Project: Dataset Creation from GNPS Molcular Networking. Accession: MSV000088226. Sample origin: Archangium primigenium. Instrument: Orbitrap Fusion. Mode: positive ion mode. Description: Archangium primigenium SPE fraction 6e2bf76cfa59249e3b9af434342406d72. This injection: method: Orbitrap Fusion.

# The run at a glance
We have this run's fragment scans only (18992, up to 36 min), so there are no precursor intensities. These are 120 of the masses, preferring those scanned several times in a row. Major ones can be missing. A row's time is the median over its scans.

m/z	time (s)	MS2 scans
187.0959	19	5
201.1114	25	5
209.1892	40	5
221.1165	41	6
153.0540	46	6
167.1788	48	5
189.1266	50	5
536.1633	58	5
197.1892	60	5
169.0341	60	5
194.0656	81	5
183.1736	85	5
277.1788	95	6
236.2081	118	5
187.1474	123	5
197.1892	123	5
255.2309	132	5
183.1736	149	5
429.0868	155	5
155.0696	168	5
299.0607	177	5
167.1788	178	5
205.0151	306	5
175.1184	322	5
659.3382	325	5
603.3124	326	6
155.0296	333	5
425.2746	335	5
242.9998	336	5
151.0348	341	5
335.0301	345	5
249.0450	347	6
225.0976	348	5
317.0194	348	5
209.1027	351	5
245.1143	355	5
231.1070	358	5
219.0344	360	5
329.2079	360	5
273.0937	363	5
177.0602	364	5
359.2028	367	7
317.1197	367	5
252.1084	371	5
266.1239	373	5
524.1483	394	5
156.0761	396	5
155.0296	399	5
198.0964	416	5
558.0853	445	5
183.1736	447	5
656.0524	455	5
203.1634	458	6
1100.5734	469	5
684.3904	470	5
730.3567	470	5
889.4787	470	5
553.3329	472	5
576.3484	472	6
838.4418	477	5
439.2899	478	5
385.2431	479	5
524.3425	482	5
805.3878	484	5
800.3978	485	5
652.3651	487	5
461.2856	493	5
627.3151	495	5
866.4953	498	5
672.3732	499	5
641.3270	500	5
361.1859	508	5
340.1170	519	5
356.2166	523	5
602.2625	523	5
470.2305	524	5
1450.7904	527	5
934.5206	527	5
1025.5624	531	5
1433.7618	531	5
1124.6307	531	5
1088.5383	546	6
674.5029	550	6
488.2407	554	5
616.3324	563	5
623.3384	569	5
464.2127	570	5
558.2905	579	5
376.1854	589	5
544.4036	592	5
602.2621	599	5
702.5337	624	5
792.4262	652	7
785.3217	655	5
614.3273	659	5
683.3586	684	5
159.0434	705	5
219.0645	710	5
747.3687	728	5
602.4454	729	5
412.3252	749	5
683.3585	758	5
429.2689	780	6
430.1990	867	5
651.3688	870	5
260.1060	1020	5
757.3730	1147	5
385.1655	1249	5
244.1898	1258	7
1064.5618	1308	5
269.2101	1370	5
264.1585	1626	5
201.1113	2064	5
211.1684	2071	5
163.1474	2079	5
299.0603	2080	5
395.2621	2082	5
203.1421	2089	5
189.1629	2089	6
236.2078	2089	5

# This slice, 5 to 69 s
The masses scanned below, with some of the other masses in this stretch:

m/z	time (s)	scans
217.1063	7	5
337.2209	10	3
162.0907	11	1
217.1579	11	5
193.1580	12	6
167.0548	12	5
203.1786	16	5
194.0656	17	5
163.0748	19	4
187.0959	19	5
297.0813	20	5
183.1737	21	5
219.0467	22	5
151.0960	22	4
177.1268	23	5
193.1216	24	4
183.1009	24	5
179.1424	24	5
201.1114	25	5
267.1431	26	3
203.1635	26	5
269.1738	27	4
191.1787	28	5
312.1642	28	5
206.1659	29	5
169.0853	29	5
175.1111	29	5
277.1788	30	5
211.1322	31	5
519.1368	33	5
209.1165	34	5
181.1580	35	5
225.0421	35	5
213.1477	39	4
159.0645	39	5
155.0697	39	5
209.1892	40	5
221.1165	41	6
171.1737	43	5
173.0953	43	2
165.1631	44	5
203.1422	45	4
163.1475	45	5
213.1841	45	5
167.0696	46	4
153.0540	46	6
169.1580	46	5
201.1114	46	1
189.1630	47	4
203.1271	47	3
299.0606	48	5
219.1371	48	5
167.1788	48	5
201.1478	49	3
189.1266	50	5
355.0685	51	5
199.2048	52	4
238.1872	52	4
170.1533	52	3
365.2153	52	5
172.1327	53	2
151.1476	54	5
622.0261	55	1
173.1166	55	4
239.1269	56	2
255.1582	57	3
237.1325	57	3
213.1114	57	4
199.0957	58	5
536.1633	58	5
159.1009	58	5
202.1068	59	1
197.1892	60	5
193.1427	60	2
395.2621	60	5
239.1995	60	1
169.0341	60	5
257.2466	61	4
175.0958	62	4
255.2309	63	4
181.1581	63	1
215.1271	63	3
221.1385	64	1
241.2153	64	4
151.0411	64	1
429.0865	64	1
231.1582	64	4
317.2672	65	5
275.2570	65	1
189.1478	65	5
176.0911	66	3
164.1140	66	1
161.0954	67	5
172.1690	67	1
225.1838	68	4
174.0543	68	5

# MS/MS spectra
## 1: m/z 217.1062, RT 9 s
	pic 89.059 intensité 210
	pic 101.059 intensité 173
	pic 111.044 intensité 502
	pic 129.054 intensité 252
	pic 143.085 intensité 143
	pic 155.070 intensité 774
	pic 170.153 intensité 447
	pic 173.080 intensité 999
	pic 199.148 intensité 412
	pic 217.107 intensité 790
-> Likely formula C10H16O5 ([M+H]+, ion C10H17O5+).
Structure candidates for C10H16O5 [M+H]+, most likely first:
Lactone G (AA-DEG), O=C1CCCCC(=O)OCCOCCO1: 0.21
other: 0.79
Peaks:
89.059 C4H9O2+
101.059 C5H9O2+
111.044 C6H7O2+
129.054 C6H9O3+ (C4H8O2 lost)
155.070 C8H11O3+ (C2H6O2 lost)
173.080 C8H13O4+ (C2H4O lost)
217.107 precursor

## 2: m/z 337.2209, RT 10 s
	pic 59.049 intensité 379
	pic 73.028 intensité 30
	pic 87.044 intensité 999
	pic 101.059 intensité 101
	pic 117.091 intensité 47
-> Likely formula C16H32O7 ([M+H]+, ion C16H33O7+).
Peaks:
59.049 C3H7O+
87.044 C4H7O2+
101.059 C5H9O2+
117.091 C6H13O2+

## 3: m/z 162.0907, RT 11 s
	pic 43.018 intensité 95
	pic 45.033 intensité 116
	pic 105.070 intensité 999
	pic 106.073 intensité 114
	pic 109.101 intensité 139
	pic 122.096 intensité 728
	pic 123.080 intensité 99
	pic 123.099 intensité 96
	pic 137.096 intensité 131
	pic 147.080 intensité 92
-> Tentative composition C10H12NO+.
Peaks:
43.018 C2H3O+
45.033 C2H5O+
105.070 C8H9+ (C2H3NO lost)
123.080 C8H11O+ (C2HN lost)

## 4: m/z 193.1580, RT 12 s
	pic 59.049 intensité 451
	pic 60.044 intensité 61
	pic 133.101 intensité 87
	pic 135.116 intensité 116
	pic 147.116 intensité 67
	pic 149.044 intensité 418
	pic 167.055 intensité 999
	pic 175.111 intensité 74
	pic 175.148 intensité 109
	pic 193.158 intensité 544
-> Likely formula C13H20O ([M+H]+, ion C13H21O+). Some main peaks are unassigned, so the spectrum may be mixed.

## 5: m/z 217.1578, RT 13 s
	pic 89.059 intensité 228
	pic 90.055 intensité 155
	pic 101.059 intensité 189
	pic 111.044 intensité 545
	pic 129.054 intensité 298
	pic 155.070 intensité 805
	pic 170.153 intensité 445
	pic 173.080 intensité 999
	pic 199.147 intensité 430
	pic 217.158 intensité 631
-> Tentative composition C15H21O+. Some main peaks are unassigned, so the spectrum may be mixed.

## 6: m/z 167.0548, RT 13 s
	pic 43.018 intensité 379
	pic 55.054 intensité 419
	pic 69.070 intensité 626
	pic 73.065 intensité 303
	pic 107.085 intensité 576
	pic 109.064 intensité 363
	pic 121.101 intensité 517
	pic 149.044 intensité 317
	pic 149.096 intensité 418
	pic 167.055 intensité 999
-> Losses from the precursor: H2O to 149.044. By mass alone: 149.044 C5H9O5+, 43.018 C2H3O+.

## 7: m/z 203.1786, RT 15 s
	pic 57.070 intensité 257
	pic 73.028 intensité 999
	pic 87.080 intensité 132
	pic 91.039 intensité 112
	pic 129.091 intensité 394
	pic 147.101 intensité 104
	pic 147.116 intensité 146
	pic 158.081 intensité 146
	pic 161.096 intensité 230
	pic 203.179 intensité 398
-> Tentative composition C15H23+. Some main peaks are unassigned, so the spectrum may be mixed.

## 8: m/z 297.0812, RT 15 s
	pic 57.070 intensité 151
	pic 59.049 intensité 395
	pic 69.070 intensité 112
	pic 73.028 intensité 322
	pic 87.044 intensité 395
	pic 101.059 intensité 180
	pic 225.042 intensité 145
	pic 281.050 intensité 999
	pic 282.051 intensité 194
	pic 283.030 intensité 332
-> By mass alone: 101.059 C5H9O2+, 87.044 C4H7O2+, 73.028 C3H5O2+, 69.070 C5H9+, 59.049 C3H7O+, 57.070 C4H9+.

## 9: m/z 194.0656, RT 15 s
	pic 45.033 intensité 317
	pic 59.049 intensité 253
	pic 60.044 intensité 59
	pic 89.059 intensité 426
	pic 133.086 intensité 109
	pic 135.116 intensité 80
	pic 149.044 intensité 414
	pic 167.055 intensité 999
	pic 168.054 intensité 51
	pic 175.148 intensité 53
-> Likely magnesium adduct ion: MgC8H12NO3+.

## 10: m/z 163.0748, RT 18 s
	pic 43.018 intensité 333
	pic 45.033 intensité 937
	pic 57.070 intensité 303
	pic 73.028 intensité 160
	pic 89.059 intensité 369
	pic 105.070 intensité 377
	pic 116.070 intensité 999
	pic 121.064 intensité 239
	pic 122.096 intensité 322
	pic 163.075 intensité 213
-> Likely formula C10H10O2 ([M+H]+, ion C10H11O2+).

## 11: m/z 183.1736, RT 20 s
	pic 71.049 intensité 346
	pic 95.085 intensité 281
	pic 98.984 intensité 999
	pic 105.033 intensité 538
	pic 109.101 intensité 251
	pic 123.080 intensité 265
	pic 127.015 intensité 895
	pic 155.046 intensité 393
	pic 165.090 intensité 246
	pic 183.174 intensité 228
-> Likely formula C12H22O ([M+H]+, ion C12H23O+). Some main peaks are unassigned, so the spectrum may be mixed.

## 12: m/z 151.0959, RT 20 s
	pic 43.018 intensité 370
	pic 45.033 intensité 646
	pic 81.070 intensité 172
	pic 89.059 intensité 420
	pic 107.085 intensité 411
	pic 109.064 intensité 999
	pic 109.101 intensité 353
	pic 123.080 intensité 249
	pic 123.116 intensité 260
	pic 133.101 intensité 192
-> Likely formula C6H14O4 ([M+H]+, ion C6H15O4+).

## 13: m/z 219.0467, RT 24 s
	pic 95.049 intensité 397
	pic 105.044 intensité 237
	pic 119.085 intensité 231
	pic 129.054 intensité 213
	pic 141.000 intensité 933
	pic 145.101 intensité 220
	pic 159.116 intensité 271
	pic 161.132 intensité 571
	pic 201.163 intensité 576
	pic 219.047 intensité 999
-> Diphenylsulfone, O=S(=O)(c1ccccc1)c1ccccc1; C12H10O2S, [M+H]+. No standard was run.

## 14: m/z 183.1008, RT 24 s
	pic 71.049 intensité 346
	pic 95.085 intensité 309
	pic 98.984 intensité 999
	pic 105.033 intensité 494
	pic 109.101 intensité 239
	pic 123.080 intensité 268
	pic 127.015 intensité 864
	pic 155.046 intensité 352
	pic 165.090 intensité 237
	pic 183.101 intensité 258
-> Likely formula C10H14O3 ([M+H]+, ion C10H15O3+).
Peaks:
71.049 C4H7O+
95.085 C7H11+ (C3H4O3 lost)
105.033 C7H5O+
109.101 C8H13+ (C2H2O3 lost)
123.080 C8H11O+ (C2H4O2 lost)
165.090 C10H13O2+ (H2O lost)
183.101 precursor

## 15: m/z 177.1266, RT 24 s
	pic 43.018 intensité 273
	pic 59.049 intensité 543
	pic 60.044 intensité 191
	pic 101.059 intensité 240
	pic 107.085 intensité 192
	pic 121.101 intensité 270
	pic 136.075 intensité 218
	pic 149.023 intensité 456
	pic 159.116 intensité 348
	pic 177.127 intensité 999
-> Likely formula C12H16O ([M+H]+, ion C12H17O+).
Peaks:
43.018 C2H3O+
59.049 C3H7O+
107.085 C8H11+ (C4H6O lost)
121.101 C9H13+ (C3H4O lost)
159.116 C12H15+ (H2O lost)
177.127 precursor

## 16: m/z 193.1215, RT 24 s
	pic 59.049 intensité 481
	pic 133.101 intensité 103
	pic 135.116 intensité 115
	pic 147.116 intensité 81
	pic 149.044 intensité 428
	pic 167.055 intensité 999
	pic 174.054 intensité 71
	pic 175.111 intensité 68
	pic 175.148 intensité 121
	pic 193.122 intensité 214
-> Likely formula C12H16O2 ([M+H]+, ion C12H17O2+).

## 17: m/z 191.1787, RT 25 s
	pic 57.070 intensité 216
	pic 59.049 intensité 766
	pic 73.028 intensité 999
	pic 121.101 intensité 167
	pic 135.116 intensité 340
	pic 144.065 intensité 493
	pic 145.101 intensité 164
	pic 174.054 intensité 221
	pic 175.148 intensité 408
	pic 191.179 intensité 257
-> Tentative composition C14H23+. The call may need more than this one scan. Some main peaks are unassigned, so the spectrum may be mixed.

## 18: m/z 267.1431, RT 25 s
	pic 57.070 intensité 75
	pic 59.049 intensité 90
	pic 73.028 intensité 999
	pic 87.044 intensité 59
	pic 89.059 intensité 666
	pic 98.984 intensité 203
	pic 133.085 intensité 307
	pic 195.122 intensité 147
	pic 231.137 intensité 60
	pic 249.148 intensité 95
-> Likely formula C11H22O7 ([M+H]+, ion C11H23O7+).
Peaks:
57.070 C4H9+
59.049 C3H7O+
73.028 C3H5O2+
87.044 C4H7O2+
89.059 C4H9O2+
133.085 C6H13O3+
195.122 C8H19O5+ (C3H4O2 lost)

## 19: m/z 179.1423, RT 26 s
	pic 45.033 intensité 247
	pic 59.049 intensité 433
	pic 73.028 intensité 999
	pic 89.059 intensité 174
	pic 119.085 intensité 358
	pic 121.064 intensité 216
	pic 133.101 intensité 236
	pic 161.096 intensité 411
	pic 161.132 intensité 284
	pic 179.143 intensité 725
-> Likely formula C12H18O ([M+H]+, ion C12H19O+).
Peaks:
45.033 C2H5O+
59.049 C3H7O+
119.085 C9H11+ (C3H8O lost)
121.064 C8H9O+ (C4H10 lost)
133.101 C10H13+ (C2H6O lost)
161.132 C12H17+ (H2O lost)
179.143 precursor

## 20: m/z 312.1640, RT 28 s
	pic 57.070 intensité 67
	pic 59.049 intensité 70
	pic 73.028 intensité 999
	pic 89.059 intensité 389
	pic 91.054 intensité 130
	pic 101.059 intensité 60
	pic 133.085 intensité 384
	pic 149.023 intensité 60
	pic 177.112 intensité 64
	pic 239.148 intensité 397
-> Likely formula C12H22O8 ([M+NH4]+, ion C12H26NO8+).
Structure candidates for C12H22O8 [M+NH4]+, most likely first:
O=COCCOCCOCCOCCOCCOC=O (in silico): 0.14
O=C(O)CCOCCOCCOCCOCCC(=O)O: 0.07
other: 0.79
Peaks:
57.070 C4H9+
59.049 C3H7O+
73.028 C3H5O2+
89.059 C4H9O2+
91.054 C7H7+
101.059 C5H9O2+
133.085 C6H13O3+
149.023 C8H5O3+
177.112 C8H17O4+
239.148 C10H23O6+ (C2H3NO2 lost)

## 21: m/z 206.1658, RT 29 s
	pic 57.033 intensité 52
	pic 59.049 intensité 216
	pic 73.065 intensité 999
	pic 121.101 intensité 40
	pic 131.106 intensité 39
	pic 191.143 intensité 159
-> No confident match or formula.

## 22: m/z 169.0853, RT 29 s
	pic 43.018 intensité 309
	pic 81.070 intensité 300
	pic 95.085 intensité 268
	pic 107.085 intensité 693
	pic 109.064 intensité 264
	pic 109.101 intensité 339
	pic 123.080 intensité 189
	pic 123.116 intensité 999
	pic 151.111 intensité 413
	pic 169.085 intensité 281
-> Likely formula C9H12O3 ([M+H]+, ion C9H13O3+).
Peaks:
43.018 C2H3O+
81.070 C6H9+ (C3H4O3 lost)
95.085 C7H11+ (C2H2O3 lost)
107.085 C8H11+ (CH2O3 lost)
109.064 C7H9O+ (C2H4O2 lost)
123.080 C8H11O+ (CH2O2 lost)
169.085 precursor

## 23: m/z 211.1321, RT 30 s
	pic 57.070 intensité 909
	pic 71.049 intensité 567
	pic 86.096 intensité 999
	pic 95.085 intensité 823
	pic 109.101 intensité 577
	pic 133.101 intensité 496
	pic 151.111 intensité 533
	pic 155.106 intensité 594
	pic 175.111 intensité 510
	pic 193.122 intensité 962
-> Losses from the precursor: H2O to 193.122, 2 H2O to 175.111, C2H4O2 to 151.111. By mass alone: 155.106 C9H15O2+, 151.111 C10H15O+, 133.101 C10H13+, 109.101 C8H13+, 95.085 C7H11+, 86.096 C5H12N+, 71.049 C4H7O+, 57.070 C4H9+. Commonly read as 86.096 (leucine or isoleucine immonium), though other structures fit.

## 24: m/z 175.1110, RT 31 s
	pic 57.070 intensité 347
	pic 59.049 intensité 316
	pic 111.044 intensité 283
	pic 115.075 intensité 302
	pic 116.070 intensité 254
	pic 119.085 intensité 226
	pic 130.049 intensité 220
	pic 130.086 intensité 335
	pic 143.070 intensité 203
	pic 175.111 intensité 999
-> Tentative composition C12H15O+.

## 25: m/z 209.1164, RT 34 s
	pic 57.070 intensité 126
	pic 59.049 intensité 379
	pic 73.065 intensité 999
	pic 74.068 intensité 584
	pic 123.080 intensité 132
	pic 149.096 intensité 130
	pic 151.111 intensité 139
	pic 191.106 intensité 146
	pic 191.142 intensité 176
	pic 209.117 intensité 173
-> Likely formula C12H16O3 ([M+H]+, ion C12H17O3+).
Peaks:
57.070 C4H9+
59.049 C3H7O+
73.065 C4H9O+
123.080 C8H11O+ (C4H6O2 lost)
149.096 C10H13O+ (C2H4O2 lost)
151.111 C10H15O+ (C2H2O2 lost)
191.106 C12H15O2+ (H2O lost)
209.117 precursor

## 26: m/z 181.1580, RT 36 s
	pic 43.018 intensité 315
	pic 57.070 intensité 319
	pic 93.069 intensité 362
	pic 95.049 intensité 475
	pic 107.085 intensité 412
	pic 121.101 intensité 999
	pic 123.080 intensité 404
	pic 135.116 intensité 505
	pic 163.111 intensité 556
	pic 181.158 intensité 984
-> Likely formula C12H20O ([M+H]+, ion C12H21O+).
Peaks:
43.018 C2H3O+
57.070 C4H9+
93.069 C7H9+ (C5H12O lost)
95.049 C6H7O+ (C6H14 lost)
107.085 C8H11+ (C4H10O lost)
121.101 C9H13+ (C3H8O lost)
123.080 C8H11O+ (C4H10 lost)
135.116 C10H15+ (C2H6O lost)
181.158 precursor

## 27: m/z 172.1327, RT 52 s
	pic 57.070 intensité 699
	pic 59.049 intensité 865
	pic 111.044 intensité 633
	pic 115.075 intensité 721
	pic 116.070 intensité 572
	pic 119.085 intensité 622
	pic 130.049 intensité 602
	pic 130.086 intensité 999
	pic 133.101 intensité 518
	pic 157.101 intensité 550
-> The ion is C9H18NO2+. A better scan would help confirm this.
Peaks:
57.070 C4H9+
59.049 C3H7O+
115.075 C6H11O2+ (C3H7N lost)
119.085 C9H11+ (2 H2O + NH3 lost)

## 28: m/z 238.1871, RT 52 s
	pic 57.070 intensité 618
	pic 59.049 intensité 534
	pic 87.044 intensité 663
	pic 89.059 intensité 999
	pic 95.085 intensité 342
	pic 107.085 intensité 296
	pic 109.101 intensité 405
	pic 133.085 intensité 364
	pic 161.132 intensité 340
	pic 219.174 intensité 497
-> Likely formula C15H24O2 ([M+H]+, ion C15H25O2+). What was isolated is the M+1 isotope of that ion.

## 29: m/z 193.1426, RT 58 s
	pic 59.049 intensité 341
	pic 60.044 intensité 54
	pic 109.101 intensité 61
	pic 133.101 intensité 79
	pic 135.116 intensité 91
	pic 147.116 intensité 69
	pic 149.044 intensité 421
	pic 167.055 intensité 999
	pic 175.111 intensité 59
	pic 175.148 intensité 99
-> Tentative composition C9H21O4+. Some main peaks are unassigned, so the spectrum may be mixed.

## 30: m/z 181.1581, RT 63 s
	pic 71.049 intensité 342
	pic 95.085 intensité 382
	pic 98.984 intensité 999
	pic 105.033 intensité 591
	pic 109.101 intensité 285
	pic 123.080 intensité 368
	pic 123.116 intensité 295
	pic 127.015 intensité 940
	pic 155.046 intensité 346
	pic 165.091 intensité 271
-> Likely formula C12H20O ([M+H]+, ion C12H21O+).
Peaks:
71.049 C4H7O+
95.085 C7H11+ (C5H10O lost)
109.101 C8H13+ (C4H8O lost)
123.080 C8H11O+ (C4H10 lost)
123.116 C9H15+ (C3H6O lost)

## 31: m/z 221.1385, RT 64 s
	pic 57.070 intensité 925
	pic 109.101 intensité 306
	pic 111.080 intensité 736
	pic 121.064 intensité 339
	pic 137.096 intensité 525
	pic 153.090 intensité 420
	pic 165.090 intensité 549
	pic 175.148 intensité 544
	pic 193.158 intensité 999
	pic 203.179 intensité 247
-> By mass alone: 165.090 C10H13O2+, 153.090 C9H13O2+, 57.070 C4H9+.

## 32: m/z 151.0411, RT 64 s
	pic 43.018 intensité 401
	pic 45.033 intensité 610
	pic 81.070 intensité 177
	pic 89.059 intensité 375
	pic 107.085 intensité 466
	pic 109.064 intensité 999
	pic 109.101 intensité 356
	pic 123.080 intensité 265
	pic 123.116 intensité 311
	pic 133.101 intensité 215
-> By mass alone: 89.059 C4H9O2+, 45.033 C2H5O+, 43.018 C2H3O+. Commonly read as 89.059 (polyethylene glycol unit), though other structures fit.

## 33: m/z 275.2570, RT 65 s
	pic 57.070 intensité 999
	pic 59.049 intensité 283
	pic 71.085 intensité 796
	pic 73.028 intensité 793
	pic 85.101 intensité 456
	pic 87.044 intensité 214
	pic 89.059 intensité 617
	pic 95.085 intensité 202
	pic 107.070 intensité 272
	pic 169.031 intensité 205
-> Tentative composition C16H35O3+. The call may need more than this one scan.
Structure candidates for C16H34O3 [M+H]+, most likely first:
2-(2-dodecoxyethoxy)ethanol, CCCCCCCCCCCCOCCOCCO: 0.38
other: 0.62
Peaks:
57.070 C4H9+
59.049 C3H7O+
71.085 C5H11+
73.028 C3H5O2+
85.101 C6H13+
87.044 C4H7O2+
95.085 C7H11+
107.070 C4H11O3+

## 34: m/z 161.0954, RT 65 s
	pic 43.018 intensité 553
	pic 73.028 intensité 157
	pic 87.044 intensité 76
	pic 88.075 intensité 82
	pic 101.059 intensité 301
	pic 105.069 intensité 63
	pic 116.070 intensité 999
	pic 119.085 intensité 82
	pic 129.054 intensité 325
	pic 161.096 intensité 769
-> Tentative composition C11H13O+. The call may need more than this one scan. Some main peaks are unassigned, so the spectrum may be mixed.

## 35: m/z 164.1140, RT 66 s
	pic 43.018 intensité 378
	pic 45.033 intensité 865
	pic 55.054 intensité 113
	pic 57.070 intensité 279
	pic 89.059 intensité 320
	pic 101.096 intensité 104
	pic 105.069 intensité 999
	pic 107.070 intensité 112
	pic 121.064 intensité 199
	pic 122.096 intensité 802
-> Tentative composition C11H15O+. What was isolated is the M+1 isotope of that ion.

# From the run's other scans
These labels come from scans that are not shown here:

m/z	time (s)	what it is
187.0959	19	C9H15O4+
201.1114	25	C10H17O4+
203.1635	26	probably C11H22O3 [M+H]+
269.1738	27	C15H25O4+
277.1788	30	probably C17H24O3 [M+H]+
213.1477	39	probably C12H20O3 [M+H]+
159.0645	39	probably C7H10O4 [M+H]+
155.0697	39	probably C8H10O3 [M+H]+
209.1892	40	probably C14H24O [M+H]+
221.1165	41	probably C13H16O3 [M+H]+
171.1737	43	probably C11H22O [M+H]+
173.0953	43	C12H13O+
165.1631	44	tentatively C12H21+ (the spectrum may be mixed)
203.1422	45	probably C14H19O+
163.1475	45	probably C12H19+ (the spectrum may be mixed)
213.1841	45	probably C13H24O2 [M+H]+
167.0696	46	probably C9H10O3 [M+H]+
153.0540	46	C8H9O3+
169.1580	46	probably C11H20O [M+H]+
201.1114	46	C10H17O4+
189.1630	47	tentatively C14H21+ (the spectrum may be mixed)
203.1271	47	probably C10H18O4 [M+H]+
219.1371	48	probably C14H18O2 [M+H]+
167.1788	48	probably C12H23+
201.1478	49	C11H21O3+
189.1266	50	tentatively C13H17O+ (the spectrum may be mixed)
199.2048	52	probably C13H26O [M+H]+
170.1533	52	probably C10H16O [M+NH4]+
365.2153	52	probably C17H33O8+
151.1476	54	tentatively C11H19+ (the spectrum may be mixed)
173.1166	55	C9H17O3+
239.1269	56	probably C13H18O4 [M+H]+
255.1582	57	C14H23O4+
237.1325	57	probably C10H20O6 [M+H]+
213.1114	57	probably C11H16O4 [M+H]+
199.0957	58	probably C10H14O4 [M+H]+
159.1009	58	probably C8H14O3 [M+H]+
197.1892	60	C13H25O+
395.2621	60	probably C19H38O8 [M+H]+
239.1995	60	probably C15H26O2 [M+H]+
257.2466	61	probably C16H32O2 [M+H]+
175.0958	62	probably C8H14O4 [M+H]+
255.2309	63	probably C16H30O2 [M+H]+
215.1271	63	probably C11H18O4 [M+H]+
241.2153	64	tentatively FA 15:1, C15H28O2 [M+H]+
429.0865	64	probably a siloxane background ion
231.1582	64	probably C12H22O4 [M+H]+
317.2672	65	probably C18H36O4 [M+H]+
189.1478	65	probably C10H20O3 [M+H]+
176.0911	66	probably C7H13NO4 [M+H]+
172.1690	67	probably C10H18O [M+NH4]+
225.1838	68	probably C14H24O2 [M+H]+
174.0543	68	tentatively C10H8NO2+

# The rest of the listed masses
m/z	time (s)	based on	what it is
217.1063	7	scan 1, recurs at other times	probably C10H16O5 [M+H]+ (perhaps background, or a peak's tail)
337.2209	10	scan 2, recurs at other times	probably C16H32O7 [M+H]+ (perhaps background, or a peak's tail)
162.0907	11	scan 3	tentatively C10H12NO+
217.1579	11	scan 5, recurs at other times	tentatively C15H21O+ (the spectrum may be mixed) (perhaps background, or a peak's tail)
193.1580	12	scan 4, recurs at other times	probably C13H20O [M+H]+ (the spectrum may be mixed) (perhaps background, or a peak's tail)
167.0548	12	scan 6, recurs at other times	unassigned (perhaps background, or a peak's tail)
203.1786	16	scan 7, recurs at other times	tentatively C15H23+ (the spectrum may be mixed) (perhaps background, or a peak's tail)
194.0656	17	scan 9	probably a magnesium adduct ion
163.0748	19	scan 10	probably C10H10O2 [M+H]+
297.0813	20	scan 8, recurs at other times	unassigned (perhaps background, or a peak's tail)
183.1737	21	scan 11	probably C12H22O [M+H]+ (the spectrum may be mixed)
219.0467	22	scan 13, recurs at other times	likely Diphenylsulfone, C12H10O2S [M+H]+, usually a lab contaminant (perhaps background, or a peak's tail)
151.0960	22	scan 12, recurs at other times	probably C6H14O4 [M+H]+ (perhaps background, or a peak's tail)
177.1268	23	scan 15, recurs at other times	probably C12H16O [M+H]+ (perhaps background, or a peak's tail)
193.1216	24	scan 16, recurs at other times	probably C12H16O2 [M+H]+ (perhaps background, or a peak's tail)
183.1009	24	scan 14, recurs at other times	probably C10H14O3 [M+H]+ (perhaps background, or a peak's tail)
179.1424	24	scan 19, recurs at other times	probably C12H18O [M+H]+ (perhaps background, or a peak's tail)
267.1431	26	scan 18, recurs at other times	probably C11H22O7 [M+H]+ (perhaps background, or a peak's tail)
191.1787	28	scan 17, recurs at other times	tentatively C14H23+ (the spectrum may be mixed) (perhaps background, or a peak's tail)
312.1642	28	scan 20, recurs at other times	probably C12H22O8 [M+NH4]+ (perhaps background, or a peak's tail)
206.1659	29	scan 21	unassigned
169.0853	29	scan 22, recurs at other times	probably C9H12O3 [M+H]+ (perhaps background, or a peak's tail)
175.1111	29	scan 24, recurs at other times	tentatively C12H15O+ (perhaps background, or a peak's tail)
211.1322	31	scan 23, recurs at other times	unassigned (perhaps background, or a peak's tail)
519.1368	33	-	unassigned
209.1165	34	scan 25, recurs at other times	probably C12H16O3 [M+H]+ (perhaps background, or a peak's tail)
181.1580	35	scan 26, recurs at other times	probably C12H20O [M+H]+ (perhaps background, or a peak's tail)
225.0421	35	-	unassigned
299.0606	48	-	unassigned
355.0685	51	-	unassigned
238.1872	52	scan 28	perhaps an isotope peak of C15H25O2+
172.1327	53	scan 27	probably C9H18NO2+
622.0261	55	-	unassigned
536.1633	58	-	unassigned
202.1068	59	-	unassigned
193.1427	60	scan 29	tentatively C9H21O4+ (the spectrum may be mixed)
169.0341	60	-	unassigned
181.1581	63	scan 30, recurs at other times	probably C12H20O [M+H]+ (perhaps background, or a peak's tail)
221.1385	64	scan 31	unassigned
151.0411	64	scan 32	unassigned
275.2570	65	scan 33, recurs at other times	tentatively C16H35O3+ (perhaps background, or a peak's tail)
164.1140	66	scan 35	perhaps an isotope peak of C11H15O+
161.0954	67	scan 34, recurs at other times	tentatively C11H13O+ (the spectrum may be mixed) (perhaps background, or a peak's tail)